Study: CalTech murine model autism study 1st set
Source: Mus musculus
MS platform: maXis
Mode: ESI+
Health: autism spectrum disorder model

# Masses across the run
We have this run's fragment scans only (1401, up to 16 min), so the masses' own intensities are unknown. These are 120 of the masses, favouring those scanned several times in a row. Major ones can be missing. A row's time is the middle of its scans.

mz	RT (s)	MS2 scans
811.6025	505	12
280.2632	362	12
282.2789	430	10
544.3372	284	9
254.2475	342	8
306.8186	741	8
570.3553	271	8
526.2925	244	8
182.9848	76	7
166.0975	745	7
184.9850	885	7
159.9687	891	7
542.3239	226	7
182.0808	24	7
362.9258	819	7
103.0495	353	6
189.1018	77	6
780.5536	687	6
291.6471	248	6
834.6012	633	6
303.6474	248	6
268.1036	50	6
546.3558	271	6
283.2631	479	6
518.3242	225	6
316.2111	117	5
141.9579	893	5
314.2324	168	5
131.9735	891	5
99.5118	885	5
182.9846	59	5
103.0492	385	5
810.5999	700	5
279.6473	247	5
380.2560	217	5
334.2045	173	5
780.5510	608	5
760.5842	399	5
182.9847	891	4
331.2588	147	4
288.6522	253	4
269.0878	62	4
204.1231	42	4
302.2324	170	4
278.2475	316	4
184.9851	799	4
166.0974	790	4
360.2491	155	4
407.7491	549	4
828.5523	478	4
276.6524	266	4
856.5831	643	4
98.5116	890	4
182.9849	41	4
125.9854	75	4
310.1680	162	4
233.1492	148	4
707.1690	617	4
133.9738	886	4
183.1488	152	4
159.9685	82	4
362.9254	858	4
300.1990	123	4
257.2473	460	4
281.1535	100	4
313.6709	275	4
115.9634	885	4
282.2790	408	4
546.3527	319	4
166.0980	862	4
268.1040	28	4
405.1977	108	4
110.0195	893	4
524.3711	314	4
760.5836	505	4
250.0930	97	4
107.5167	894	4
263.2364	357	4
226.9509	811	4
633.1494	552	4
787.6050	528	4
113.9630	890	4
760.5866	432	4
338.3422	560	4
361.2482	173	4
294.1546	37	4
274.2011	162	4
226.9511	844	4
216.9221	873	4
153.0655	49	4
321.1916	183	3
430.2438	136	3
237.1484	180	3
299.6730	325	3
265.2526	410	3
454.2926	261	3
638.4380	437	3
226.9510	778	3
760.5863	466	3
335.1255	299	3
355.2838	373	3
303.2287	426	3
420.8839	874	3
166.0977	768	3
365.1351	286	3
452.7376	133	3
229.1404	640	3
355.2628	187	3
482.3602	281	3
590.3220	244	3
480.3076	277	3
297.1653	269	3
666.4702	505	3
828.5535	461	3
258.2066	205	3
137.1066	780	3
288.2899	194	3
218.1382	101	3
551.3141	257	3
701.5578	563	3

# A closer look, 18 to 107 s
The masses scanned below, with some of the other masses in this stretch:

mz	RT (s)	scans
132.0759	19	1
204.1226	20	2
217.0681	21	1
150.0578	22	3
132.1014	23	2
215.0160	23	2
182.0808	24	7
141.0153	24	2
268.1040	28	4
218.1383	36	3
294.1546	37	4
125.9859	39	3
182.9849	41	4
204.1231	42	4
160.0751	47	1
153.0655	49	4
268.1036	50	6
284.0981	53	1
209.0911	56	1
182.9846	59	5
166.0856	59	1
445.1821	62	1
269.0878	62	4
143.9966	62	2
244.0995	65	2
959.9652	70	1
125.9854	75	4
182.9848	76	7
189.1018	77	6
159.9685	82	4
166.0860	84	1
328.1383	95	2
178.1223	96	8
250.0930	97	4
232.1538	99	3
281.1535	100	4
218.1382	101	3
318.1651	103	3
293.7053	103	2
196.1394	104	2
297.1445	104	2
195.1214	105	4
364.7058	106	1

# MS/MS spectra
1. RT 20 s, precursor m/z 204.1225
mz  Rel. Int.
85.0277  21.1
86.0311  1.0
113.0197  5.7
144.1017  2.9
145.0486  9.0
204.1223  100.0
Composition C9H18NO4+; not identified further. Estimated probability 1.00.
Annotated peaks: 85.0277: C4H5O2+ (C5H13NO2 lost); 144.1017: C7H14NO2+ (C2H4O2 lost); 145.0486: C6H9O4+ (C3H9N lost); 204.1223: C9H18NO4+ precursor

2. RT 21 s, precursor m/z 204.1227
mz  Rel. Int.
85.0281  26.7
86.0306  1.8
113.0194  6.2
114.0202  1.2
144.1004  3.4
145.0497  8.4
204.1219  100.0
Composition C9H18NO4+; not identified further. Estimated probability 1.00.
Annotated peaks: 85.0281: C4H5O2+ (C5H13NO2 lost); 144.1004: C7H14NO2+ (C2H4O2 lost); 145.0497: C6H9O4+ (C3H9N lost); 204.1219: C9H18NO4+ precursor

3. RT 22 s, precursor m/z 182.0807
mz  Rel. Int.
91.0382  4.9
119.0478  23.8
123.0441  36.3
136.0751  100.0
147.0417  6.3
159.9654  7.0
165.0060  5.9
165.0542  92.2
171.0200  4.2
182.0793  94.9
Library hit: Tyrosine; C9H11NO3; [M+H]+; NC(Cc1ccc(O)cc1)C(=O)O. (Organic acids and derivatives > Carboxylic acids and derivatives).
Annotated peaks: 119.0478: C8H7O+ (CH5NO2 lost); 123.0441: C7H7O2+ (C2H5NO lost); 136.0751: C8H10NO+ (CH2O2 lost); 165.0542: C9H9O3+ (NH3 lost); 182.0793: C9H12NO3+ precursor

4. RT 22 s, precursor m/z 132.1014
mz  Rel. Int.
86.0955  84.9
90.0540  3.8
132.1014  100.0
Ion C6H14NO2+, likely [M+H]+ of C6H13NO2; structure open. Estimated probability 0.99. Likely class: Carboxylic acids and derivatives.
Annotated peaks: 86.0955: C5H12N+ (CH2O2 lost); 90.0540: C3H8NO2+ (C3H6 lost); 132.1014: C6H14NO2+ precursor
Chance of each structure for C6H13NO2 [M+H]+: Leucine, CC(C)CC(N)C(=O)O, p=0.25; 2-(propylamino)propanoic acid, CCCNC(C)C(=O)O, p=0.04; 2-(propan-2-ylamino)propanoic acid, CC(C)NC(C)C(=O)O, p=0.04; other, p=0.67

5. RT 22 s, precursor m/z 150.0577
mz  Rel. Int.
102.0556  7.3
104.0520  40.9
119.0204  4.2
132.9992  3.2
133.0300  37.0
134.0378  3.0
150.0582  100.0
C5H11NO2S, seen as [M+H]+; assigned to Methionine, CSCCC(N)C(=O)O. Estimated probability 0.91. Likely class: Carboxylic acids and derivatives.
Annotated peaks: 102.0556: C4H8NO2+ (CH4S lost); 104.0520: C4H10NS+ (CH2O2 lost); 133.0300: C5H9O2S+ (NH3 lost); 150.0582: C5H12NO2S+ precursor
Chance of each structure for C5H11NO2S [M+H]+: Methionine, CSCCC(N)C(=O)O, p=0.91; other, p=0.09

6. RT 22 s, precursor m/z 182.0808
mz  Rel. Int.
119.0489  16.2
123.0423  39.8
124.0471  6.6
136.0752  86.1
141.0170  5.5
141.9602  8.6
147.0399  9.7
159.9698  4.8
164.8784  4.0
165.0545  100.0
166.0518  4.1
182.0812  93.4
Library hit: Tyrosine; C9H11NO3; [M+H]+; NC(Cc1ccc(O)cc1)C(=O)O. Compound class: Organic acids and derivatives / Carboxylic acids and derivatives.
Annotated peaks: 119.0489: C8H7O+ (CH5NO2 lost); 123.0423: C7H7O2+ (C2H5NO lost); 136.0752: C8H10NO+ (CH2O2 lost); 165.0545: C9H9O3+ (NH3 lost); 182.0812: C9H12NO3+ precursor

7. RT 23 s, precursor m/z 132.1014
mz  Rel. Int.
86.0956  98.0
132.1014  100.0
Ion C6H14NO2+, likely [M+H]+ of C6H13NO2; structure open. Estimated probability 0.99. Likely class: Carboxylic acids and derivatives.
Annotated peaks: 86.0956: C5H12N+ (CH2O2 lost); 132.1014: C6H14NO2+ precursor
Chance of each structure for C6H13NO2 [M+H]+: 2-(propylamino)propanoic acid, CCCNC(C)C(=O)O, p=0.06; Leucine, CC(C)CC(N)C(=O)O, p=0.06; other, p=0.88

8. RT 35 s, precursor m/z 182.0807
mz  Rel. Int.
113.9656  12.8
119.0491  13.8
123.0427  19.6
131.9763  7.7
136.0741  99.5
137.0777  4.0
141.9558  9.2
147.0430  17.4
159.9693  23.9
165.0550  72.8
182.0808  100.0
C9H11NO3, seen as [M+H]+; assigned to Tyrosine, NC(Cc1ccc(O)cc1)C(=O)O. Estimated probability 0.91. Likely class: Carboxylic acids and derivatives.
Annotated peaks: 119.0491: C8H7O+ (CH5NO2 lost); 123.0427: C7H7O2+ (C2H5NO lost); 136.0741: C8H10NO+ tyrosine immonium; 147.0430: C9H7O2+ (H2O + NH3 lost); 165.0550: C9H9O3+ (NH3 lost); 182.0808: C9H12NO3+ precursor
Chance of each structure for C9H11NO3 [M+H]+: Tyrosine, NC(Cc1ccc(O)cc1)C(=O)O, p=0.91; other, p=0.09

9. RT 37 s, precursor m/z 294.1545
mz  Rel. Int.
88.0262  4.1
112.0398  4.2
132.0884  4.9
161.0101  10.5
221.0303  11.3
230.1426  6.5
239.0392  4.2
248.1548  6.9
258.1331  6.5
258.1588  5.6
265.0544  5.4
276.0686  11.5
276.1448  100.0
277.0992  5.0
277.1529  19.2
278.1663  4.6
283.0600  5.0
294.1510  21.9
Ion C12H24NO7+, likely [M+H]+ of C12H23NO7; structure open. This scan alone may not settle the call. Estimated probability 0.78.
Annotated peaks: 112.0398: C5H6NO2+; 258.1331: C12H20NO5+ (2 H2O lost); 276.1448: C12H22NO6+ (H2O lost); 294.1510: C12H24NO7+ precursor

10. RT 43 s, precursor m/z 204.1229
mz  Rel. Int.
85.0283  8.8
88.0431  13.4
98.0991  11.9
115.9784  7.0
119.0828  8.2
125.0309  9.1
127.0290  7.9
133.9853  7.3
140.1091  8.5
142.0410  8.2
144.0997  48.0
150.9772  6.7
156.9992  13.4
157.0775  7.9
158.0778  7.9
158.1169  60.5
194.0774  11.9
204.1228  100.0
Composition C9H18NO4+; not identified further.

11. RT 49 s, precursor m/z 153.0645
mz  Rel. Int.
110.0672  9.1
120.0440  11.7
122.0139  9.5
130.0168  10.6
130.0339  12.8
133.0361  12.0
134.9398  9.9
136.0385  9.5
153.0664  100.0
Best ion formula, uncertain: C7H9N2O2+. This scan alone may not settle the call.

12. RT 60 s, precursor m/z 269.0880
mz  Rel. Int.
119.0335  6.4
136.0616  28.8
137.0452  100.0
Composition C10H13N4O5+; not identified further. Estimated probability 1.00. Likely class: Purine nucleosides.
Annotated peaks: 136.0616: C7H8N2O+•; 137.0452: C5H5N4O+ (C5H8O4 lost)

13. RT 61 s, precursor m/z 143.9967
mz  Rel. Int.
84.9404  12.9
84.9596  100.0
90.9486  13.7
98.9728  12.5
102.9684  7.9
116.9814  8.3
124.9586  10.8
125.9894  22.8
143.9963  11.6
Reads as inorganic or metal-containing ion. Estimated probability 0.80.

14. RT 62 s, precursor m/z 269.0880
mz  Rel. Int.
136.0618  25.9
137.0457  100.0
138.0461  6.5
C10H12N4O5, seen as [M+H]+; assigned to Inosine, O=c1nc[nH]c2c1ncn2C1OC(CO)C(O)C1O. Estimated probability 0.90. Likely class: Purine nucleosides.
Annotated peaks: 136.0618: C7H8N2O+•; 137.0457: C5H5N4O+ (piece *n1cnc2c(=O)nc[nH]c21)
Chance of each structure for C10H12N4O5 [M+H]+: Inosine, O=c1nc[nH]c2c1ncn2C1OC(CO)C(O)C1O, p=0.90; other, p=0.10

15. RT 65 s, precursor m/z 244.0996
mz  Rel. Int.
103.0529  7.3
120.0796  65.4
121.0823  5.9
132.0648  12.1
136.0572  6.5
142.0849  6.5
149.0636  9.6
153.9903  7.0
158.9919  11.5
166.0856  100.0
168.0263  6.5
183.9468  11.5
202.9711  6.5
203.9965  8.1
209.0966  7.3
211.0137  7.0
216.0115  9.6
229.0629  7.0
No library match. Formula candidates: C11H18NO3S+, score 0.31. Fragments with one fitting formula: 132.0648 C5H10NO3+.

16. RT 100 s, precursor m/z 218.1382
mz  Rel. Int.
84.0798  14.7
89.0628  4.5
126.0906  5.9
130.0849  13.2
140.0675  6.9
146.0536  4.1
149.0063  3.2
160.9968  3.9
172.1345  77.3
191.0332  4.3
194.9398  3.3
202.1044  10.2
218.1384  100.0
Composition C10H20NO4+; not identified further.

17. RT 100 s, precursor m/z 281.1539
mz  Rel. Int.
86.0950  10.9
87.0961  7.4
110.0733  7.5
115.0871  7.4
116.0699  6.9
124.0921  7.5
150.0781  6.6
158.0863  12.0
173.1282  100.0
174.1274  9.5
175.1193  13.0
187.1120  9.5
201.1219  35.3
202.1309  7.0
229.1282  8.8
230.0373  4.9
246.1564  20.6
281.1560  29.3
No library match. No confident formula. Fragments with one fitting formula: 174.1274 C12H16N+, 116.0699 C5H10NO2+, 115.0871 C5H11N2O+.

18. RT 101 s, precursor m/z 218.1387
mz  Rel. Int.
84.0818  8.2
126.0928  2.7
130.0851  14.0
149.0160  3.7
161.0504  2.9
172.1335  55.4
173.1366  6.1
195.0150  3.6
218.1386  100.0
Composition C10H20NO4+; not identified further. Estimated probability 1.00. Likely class: Carboxylic acids and derivatives.
Annotated peaks: 130.0851: C6H12NO2+ (C4H8O2 lost); 172.1335: C9H18NO2+ (CH2O2 lost); 218.1386: C10H20NO4+ precursor

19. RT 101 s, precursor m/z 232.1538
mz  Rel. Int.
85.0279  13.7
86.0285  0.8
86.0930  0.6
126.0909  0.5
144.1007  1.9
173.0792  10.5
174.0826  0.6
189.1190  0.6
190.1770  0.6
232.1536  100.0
[M+H]+ of CAR 4:0, C11H21NO4; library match, given at the level the spectrum supports. Belongs to acylcarnitine.
Annotated peaks: 85.0279: C4H5O2+ (C7H17NO2 lost); 144.1007: C7H14NO2+ (C4H8O2 lost); 173.0792: C8H13O4+ (C3H9N lost); 232.1536: C11H22NO4+ precursor

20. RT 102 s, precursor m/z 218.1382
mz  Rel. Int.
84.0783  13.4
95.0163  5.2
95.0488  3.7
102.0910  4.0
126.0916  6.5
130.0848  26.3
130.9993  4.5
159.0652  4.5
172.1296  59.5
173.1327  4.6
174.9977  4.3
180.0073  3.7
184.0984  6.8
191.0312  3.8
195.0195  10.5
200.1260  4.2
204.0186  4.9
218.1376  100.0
Composition C10H20NO4+; not identified further.

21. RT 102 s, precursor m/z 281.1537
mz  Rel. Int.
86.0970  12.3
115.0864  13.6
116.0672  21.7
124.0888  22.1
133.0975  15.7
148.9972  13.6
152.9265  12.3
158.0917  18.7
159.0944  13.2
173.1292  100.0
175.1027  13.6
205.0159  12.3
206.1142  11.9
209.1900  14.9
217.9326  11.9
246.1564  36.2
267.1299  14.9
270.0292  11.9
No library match. No confident formula. Fragments with one fitting formula: 115.0864 C5H11N2O+, 86.0970 C5H12N+.

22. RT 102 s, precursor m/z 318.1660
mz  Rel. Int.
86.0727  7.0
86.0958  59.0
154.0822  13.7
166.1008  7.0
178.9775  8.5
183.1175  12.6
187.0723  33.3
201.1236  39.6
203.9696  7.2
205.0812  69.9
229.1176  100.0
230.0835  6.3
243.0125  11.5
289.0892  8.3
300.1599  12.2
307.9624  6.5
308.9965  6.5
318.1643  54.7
Ion C13H24N3O6+, likely [M+H]+ of C13H23N3O6; structure open. Estimated probability 0.78.
Annotated peaks: 86.0958: C5H12N+; 154.0822: C3H12N3O4+ (C10H12O2 lost); 187.0723: C10H9N3O+•; 201.1236: C9H17N2O3+ (C4H7NO3 lost); 205.0812: C7H13N2O5+ (C6H11NO lost); 229.1176: C10H17N2O4+ (C3H7NO2 lost); 318.1643: C13H24N3O6+ precursor
Chance of each structure for C13H23N3O6 [M+H]+: Leu-Asp-Ala, CC(C)CC(N)C(=O)NC(CC(=O)O)C(=O)NC(C)C(=O)O, p=0.20; Ile-Asp-Ala, CCC(C)C(N)C(=O)NC(CC(=O)O)C(=O)NC(C)C(=O)O, p=0.11; COC(=O)CNC(=O)C(CC(=O)O)NC(=O)C(N)CC(C)C (in silico), p=0.04; other, p=0.65

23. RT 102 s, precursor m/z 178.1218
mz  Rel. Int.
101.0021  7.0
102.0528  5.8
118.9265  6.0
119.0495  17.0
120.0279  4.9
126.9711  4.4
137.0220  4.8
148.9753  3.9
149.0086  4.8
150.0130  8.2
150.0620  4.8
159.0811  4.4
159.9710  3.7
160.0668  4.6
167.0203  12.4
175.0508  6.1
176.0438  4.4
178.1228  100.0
Composition C11H16NO+; not identified further. This scan alone may not settle the call.

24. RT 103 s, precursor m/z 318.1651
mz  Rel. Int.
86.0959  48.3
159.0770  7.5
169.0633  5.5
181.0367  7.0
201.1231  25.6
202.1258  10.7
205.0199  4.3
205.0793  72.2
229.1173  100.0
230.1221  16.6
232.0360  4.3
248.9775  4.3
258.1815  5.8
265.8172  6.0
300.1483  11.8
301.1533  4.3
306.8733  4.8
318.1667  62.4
Ion C13H24N3O6+, likely [M+H]+ of C13H23N3O6; structure open. Estimated probability 0.79.
Annotated peaks: 86.0959: C5H12N+; 169.0633: C12H9O+; 201.1231: C9H17N2O3+ (C4H7NO3 lost); 229.1173: C10H17N2O4+ (C3H7NO2 lost); 318.1667: C13H24N3O6+ precursor
Chance of each structure for C13H23N3O6 [M+H]+: Leu-Asp-Ala, CC(C)CC(N)C(=O)NC(CC(=O)O)C(=O)NC(C)C(=O)O, p=0.20; Ile-Asp-Ala, CCC(C)C(N)C(=O)NC(CC(=O)O)C(=O)NC(C)C(=O)O, p=0.09; Asp-Ile-Ala, CCC(C)C(NC(=O)C(N)CC(=O)O)C(=O)NC(C)C(=O)O, p=0.04; COC(=O)CNC(=O)C(CC(=O)O)NC(=O)C(N)CC(C)C (in silico), p=0.03; other, p=0.64

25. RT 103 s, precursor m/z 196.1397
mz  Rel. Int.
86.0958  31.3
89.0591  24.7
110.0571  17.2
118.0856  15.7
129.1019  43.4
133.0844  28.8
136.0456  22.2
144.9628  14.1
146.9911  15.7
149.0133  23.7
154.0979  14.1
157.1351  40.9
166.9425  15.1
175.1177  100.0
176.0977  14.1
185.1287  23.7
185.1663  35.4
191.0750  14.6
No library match. No confident formula. Fragments with one fitting formula: 86.0958 C5H12N+.

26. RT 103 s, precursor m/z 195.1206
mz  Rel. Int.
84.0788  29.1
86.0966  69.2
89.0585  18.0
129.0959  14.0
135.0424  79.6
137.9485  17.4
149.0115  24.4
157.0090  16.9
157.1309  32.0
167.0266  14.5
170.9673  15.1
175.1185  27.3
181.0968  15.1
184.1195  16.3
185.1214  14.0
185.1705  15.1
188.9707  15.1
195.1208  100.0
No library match. No confident formula. Fragments with one fitting formula: 89.0585 C4H9O2+, 86.0966 C5H12N+.

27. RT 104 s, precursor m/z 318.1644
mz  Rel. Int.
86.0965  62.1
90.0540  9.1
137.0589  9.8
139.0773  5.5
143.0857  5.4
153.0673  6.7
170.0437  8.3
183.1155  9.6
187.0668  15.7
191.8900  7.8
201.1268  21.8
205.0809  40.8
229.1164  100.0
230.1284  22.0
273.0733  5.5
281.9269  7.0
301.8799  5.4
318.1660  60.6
Best ion formula, uncertain: C13H24N3O6+. Estimated probability 0.60.
Annotated peaks: 86.0965: C5H12N+; 90.0540: C3H8NO2+; 137.0589: C8H9O2+ (C5H15N3O4 lost); 143.0857: C11H11+; 170.0437: C7H8NO4+ (C6H16N2O2 lost); 205.0809: C7H13N2O5+ (C6H11NO lost); 229.1164: C10H17N2O4+ (C3H7NO2 lost); 318.1660: C13H24N3O6+ precursor
Chance of each structure for C13H23N3O6 [M+H]+: Leu-Asp-Ala, CC(C)CC(N)C(=O)NC(CC(=O)O)C(=O)NC(C)C(=O)O, p=0.19; Ile-Asp-Ala, CCC(C)C(N)C(=O)NC(CC(=O)O)C(=O)NC(C)C(=O)O, p=0.09; COC(=O)CNC(=O)C(CC(=O)O)NC(=O)C(N)CC(C)C (in silico), p=0.03; other, p=0.69

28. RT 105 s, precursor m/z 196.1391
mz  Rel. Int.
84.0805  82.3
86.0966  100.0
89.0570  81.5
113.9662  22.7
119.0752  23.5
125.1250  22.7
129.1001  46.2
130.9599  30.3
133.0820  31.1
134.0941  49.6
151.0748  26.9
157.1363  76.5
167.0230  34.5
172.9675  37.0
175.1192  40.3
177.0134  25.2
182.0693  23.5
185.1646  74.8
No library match. No confident formula.

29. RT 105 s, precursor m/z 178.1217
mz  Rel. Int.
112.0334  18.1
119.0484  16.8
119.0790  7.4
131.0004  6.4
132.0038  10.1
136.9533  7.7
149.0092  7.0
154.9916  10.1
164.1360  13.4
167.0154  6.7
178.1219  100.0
Best ion formula, uncertain: C11H16NO+. This scan alone may not settle the call.

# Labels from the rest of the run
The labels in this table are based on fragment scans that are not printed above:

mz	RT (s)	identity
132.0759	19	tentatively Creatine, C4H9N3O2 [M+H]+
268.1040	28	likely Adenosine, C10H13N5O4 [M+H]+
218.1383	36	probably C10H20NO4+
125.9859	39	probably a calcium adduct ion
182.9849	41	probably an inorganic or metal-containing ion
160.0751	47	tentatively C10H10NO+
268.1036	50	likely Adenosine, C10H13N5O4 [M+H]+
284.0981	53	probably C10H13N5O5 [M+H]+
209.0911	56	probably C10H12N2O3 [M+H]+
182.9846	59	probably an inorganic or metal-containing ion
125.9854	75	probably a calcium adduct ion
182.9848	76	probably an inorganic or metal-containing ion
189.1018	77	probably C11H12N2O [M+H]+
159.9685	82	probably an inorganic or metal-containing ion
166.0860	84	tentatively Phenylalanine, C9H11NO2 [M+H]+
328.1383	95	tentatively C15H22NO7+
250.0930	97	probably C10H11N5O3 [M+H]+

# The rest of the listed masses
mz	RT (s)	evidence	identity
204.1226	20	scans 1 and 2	C9H18NO4+
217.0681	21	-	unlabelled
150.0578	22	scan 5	Methionine, C5H11NO2S [M+H]+
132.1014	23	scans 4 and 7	probably C6H13NO2 [M+H]+
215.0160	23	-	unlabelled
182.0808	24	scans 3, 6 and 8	putatively Tyrosine, C9H11NO3 [M+H]+
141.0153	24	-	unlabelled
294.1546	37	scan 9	probably C12H23NO7 [M+H]+
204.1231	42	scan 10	probably C9H18NO4+
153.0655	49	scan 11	tentatively C7H9N2O2+
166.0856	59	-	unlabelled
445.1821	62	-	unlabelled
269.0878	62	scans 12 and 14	Inosine, C10H12N4O5 [M+H]+
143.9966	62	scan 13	probably an inorganic or metal-containing ion
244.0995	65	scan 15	unlabelled
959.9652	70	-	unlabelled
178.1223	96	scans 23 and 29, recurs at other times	probably C11H16NO+ (perhaps background, or a peak's tail)
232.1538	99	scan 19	putatively CAR 4:0, C11H21NO4 [M+H]+
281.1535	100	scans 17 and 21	unlabelled
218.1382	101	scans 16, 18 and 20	probably C10H20NO4+
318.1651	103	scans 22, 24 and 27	probably C13H23N3O6 [M+H]+
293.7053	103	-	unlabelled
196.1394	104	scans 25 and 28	unlabelled
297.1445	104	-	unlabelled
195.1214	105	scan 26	unlabelled
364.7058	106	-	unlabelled